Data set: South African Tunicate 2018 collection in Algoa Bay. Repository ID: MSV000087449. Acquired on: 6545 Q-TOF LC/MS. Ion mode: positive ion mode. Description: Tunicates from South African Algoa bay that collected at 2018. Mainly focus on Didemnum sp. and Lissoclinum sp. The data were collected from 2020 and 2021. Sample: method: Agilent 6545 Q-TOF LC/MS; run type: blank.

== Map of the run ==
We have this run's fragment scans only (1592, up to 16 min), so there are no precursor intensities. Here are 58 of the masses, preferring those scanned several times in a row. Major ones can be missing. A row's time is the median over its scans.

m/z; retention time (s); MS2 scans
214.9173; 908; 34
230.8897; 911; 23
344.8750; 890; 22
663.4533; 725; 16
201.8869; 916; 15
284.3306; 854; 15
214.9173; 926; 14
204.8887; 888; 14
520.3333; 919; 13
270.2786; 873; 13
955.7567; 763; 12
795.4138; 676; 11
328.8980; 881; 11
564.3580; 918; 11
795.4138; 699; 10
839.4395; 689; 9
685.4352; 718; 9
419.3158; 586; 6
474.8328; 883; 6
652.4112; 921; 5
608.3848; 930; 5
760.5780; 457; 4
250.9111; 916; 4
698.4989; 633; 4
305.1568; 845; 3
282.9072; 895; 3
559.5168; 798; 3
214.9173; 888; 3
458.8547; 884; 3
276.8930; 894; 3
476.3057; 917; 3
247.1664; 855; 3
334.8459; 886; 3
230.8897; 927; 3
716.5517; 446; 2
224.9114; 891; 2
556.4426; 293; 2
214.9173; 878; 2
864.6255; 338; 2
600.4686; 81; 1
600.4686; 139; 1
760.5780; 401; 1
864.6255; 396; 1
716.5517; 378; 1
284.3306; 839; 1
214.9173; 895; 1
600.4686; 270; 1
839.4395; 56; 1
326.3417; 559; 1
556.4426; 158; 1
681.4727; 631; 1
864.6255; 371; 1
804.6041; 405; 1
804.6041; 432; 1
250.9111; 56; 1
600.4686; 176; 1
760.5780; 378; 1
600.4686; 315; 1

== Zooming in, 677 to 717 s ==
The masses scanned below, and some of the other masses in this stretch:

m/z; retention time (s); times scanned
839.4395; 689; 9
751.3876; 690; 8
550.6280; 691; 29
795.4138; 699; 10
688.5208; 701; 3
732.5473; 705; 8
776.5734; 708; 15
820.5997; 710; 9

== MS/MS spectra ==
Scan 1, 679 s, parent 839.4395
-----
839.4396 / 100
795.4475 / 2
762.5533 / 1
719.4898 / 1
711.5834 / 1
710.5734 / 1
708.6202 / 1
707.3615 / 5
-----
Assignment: Ion formula probably C41H68NaO16+.
Peak formulas, by exact mass: m/z 839.4396 C41H68NaO16+ precursor; m/z 795.4475 C40H68NaO14+; m/z 707.3615 C35H56NaO13+

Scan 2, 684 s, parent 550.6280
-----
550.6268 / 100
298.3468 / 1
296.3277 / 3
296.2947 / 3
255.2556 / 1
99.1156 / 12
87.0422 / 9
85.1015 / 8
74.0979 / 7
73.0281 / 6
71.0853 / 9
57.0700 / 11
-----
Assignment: Ion formula probably C38H80N+.

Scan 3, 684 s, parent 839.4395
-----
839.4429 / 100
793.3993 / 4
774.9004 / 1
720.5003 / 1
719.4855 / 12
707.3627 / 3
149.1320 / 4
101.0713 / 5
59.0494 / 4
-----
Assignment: Precursor loses C2H6O to 793.3993. Small ions: 149.1320 C11H17+, 101.0713 C4H9N2O+, 59.0494 C3H7O+.

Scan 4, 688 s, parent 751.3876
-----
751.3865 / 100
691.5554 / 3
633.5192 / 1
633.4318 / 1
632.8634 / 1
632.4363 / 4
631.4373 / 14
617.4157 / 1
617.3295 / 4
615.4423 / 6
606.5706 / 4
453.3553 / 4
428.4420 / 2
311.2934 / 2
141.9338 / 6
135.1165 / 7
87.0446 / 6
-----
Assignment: Small ions: 135.1165 C10H15+, 87.0446 C4H7O2+.

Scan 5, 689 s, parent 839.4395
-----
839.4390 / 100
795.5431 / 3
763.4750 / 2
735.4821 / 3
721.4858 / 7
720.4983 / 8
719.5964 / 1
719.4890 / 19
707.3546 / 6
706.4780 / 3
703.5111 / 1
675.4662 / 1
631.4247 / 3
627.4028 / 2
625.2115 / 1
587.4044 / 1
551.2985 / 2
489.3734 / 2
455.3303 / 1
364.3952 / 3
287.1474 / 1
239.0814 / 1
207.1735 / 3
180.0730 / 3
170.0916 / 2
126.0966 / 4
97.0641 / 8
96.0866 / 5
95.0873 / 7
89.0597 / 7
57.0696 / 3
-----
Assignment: Small ions: 170.0916 C7H12N3O2+, 89.0597 C4H9O2+, 57.0696 C4H9+.

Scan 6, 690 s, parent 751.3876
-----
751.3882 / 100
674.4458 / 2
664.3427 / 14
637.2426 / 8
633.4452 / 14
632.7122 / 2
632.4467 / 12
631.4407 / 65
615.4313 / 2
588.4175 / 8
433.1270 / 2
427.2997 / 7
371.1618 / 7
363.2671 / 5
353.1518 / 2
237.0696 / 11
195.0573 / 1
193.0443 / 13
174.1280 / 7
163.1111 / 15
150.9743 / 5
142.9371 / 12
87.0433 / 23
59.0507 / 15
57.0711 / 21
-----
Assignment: Small ions: 174.1280 C12H16N+, 87.0433 C4H7O2+.

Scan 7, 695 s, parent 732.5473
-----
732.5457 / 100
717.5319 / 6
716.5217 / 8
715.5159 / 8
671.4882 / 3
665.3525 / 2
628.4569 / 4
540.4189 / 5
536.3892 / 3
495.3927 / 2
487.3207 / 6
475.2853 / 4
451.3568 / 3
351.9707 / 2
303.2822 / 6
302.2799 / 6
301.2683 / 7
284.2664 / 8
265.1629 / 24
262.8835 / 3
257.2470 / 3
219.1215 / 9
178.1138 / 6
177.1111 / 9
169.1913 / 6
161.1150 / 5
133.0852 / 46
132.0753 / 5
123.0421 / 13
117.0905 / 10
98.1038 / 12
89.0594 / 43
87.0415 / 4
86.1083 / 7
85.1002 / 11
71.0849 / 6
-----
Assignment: C36H78NO13+; most likely C36H74O13 as [M+NH4]+. No structure assigned. Class: Organooxygen compounds.
Possible structures for C36H74O13 [M+NH4]+ (probability): CCCCCCCCCCCCOCCOCCOCCOCCOCCOCCOCCOCCOCCOCCOCCOCCO 0.45; CCCCCCCOCCOCCOCCOCCOCCOCCOCCOCCOCCOCCOCCOCCOCCCCC 0.04; CCCCCCOCCOCCOCCOCCOCCOCCOCCOCCOCCOCCOCCOCCOCCCCCC 0.04; CCCCCCCCOCCOCCOCCOCCOCCOCCOCCOCCOCCOCCOCCOCCOCCCC 0.03; other 0.44
Peak formulas, by exact mass: m/z 732.5457 C36H78NO13+ precursor; m/z 715.5159 C36H75O13+; m/z 219.1215 C10H19O5+; m/z 117.0905 C6H13O2+; m/z 89.0594 C4H9O2+; m/z 85.1002 C6H13+; m/z 71.0849 C5H11+

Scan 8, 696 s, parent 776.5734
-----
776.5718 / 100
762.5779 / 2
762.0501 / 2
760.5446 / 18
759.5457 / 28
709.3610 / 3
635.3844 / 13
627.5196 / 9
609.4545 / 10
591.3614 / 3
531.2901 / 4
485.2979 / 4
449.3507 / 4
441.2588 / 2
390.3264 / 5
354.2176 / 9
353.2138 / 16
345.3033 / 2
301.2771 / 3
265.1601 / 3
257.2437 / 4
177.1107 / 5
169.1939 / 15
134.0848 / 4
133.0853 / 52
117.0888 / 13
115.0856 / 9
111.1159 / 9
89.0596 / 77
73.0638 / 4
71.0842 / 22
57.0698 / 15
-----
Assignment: Ion formula probably C38H82NO14+.
Peak formulas, by exact mass: m/z 776.5718 C38H82NO14+ precursor; m/z 760.5446 C37H78NO14+; m/z 759.5457 C38H79O14+; m/z 627.5196 C37H71O7+; m/z 354.2176 C23H30O3+•; m/z 111.1159 C8H15+; m/z 89.0596 C4H9O2+; m/z 73.0638 C4H9O+; m/z 57.0698 C4H9+

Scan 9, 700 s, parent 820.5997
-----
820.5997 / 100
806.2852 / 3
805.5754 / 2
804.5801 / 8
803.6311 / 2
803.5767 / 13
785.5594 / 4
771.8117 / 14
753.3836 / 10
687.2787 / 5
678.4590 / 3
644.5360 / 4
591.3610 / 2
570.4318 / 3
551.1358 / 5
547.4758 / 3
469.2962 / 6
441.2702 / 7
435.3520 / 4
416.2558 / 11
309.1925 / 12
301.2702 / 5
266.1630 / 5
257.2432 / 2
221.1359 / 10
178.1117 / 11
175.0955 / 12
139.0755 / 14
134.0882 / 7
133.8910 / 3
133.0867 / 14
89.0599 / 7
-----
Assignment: Ion formula probably C40H86NO15+. A better scan would help confirm this.

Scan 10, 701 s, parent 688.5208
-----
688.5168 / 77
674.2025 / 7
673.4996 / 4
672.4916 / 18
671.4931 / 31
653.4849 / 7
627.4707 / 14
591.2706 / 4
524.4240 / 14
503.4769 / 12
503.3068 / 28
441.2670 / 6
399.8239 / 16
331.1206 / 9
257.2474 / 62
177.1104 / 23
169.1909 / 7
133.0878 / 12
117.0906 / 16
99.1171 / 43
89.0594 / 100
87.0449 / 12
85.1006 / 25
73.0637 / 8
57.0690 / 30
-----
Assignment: Likely CCCCCCCCCCCCOCCOCCOCCOCCOCCOCCOCCOCCOCCOCCOCCO or a close isomer (C34H70O12, [M+NH4]+). Class: Organooxygen compounds.
Peak formulas, by exact mass: m/z 688.5168 C34H74NO12+ precursor; m/z 672.4916 C33H70NO12+; m/z 671.4931 C34H71O12+; m/z 653.4849 C34H69O11+; m/z 627.4707 C32H67O11+; m/z 503.3068 C22H47O12+; m/z 117.0906 C6H13O2+; m/z 99.1171 C7H15+; m/z 89.0594 C4H9O2+; m/z 87.0449 C4H7O2+; m/z 85.1006 C6H13+; m/z 57.0690 C4H9+

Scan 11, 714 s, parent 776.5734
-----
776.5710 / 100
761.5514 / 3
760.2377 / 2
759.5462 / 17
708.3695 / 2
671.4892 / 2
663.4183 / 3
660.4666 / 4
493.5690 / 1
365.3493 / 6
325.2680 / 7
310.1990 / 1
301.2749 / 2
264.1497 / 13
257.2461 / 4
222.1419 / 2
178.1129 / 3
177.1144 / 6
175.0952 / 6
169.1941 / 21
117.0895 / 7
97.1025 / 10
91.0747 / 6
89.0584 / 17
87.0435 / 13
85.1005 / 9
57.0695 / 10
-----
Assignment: Ion formula probably C38H82NO14+.
Peak formulas, by exact mass: m/z 776.5710 C38H82NO14+ precursor; m/z 759.5462 C38H79O14+; m/z 660.4666 C35H66NO10+; m/z 493.5690 C35H73+; m/z 264.1497 C19H20O+•; m/z 169.1941 C12H25+; m/z 91.0747 C4H11O2+; m/z 87.0435 C4H7O2+; m/z 85.1005 C6H13+; m/z 57.0695 C4H9+

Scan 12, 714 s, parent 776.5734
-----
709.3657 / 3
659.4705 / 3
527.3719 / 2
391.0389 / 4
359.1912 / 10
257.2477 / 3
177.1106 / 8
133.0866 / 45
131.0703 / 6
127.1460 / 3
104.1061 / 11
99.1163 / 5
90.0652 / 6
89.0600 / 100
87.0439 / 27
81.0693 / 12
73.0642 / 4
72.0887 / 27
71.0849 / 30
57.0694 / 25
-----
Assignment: C38H82NO14+; most likely C38H78O14 as [M+NH4]+. No structure assigned. Class: Organooxygen compounds.
Peak formulas, by exact mass: m/z 359.1912 C14H31O10+; m/z 131.0703 C6H11O3+; m/z 99.1163 C7H15+; m/z 89.0600 C4H9O2+; m/z 87.0439 C4H7O2+; m/z 81.0693 C6H9+; m/z 73.0642 C4H9O+; m/z 71.0849 C5H11+; m/z 57.0694 C4H9+

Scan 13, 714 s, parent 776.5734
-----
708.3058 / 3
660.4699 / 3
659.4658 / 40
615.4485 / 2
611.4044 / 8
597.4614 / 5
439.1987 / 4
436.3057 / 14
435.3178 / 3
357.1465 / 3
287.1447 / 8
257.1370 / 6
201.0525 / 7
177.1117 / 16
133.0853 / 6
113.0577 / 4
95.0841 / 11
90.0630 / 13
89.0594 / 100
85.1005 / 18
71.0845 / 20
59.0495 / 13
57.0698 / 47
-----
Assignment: Likely CCCCCCCCCCCCOCCOCCOCCOCCOCCOCCOCCOCCOCCOCCOCCOCCOCCO or a close isomer (C38H78O14, [M+NH4]+).
Peak formulas, by exact mass: m/z 257.1370 C13H21O5+; m/z 89.0594 C4H9O2+; m/z 85.1005 C6H13+; m/z 71.0845 C5H11+; m/z 59.0495 C3H7O+; m/z 57.0698 C4H9+

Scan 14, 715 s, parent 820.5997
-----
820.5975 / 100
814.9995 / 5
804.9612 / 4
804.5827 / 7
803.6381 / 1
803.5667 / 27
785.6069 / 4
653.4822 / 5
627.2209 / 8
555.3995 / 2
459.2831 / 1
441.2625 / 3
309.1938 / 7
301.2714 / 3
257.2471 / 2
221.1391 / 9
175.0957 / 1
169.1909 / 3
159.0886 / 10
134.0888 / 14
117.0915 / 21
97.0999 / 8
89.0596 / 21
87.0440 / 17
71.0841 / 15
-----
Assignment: Ion formula probably C40H86NO15+. A better scan would help confirm this.

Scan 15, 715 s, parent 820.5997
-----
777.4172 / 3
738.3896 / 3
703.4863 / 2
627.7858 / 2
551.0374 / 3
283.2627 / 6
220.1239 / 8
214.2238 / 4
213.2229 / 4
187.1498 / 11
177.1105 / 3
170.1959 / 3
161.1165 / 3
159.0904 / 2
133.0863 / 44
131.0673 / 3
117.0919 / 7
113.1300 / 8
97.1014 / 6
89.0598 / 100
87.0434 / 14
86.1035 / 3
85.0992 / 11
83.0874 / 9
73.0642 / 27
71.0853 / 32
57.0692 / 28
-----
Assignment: C40H86NO15+; most likely C40H82O15 as [M+NH4]+. No structure assigned.
Peak formulas, by exact mass: m/z 283.2627 C18H35O2+; m/z 117.0919 C6H13O2+; m/z 97.1014 C7H13+; m/z 89.0598 C4H9O2+; m/z 87.0434 C4H7O2+; m/z 73.0642 C4H9O+; m/z 71.0853 C5H11+; m/z 57.0692 C4H9+

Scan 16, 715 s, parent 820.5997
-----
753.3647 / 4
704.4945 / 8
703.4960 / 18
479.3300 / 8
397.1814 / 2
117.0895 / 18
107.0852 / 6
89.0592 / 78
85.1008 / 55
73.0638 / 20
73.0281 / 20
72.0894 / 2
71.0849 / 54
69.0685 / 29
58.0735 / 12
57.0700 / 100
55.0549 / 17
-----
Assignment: C40H86NO15+; most likely C40H82O15 as [M+NH4]+. No structure assigned.
Possible structures for C40H82O15 [M+NH4]+ (probability): CCCCCCCCCCCCOCCOCCOCCOCCOCCOCCOCCOCCOCCOCCOCCOCCOCCOCCO 0.39; other 0.61
Peak formulas, by exact mass: m/z 704.4945 C37H70NO11+; m/z 703.4960 C38H71O11+; m/z 107.0852 C8H11+; m/z 89.0592 C4H9O2+; m/z 85.1008 C6H13+; m/z 73.0638 C4H9O+; m/z 73.0281 C3H5O2+; m/z 71.0849 C5H11+; m/z 57.0700 C4H9+; m/z 55.0549 C4H7+

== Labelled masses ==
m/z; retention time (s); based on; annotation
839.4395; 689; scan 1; tentatively C41H68NaO16+
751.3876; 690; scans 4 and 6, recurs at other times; no label (perhaps background, or a peak's tail)
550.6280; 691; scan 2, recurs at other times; tentatively C38H80N+ (perhaps background, or a peak's tail)
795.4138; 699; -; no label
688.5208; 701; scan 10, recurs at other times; likely CCCCCCCCCCCCOCCOCCOCCOCCOCCOCCOCCOCCOCCOCCOCCO or an isomer, C34H70O12 [M+NH4]+, usually a lab contaminant (perhaps background, or a peak's tail)
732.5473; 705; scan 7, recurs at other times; probably C36H74O13 [M+NH4]+ (perhaps background, or a peak's tail)
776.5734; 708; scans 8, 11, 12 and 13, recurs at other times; likely CCCCCCCCCCCCOCCOCCOCCOCCOCCOCCOCCOCCOCCOCCOCCOCCOCCO or an isomer, C38H78O14 [M+NH4]+, usually a lab contaminant (perhaps background, or a peak's tail)
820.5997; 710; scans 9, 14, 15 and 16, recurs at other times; probably C40H82O15 [M+NH4]+ (perhaps background, or a peak's tail)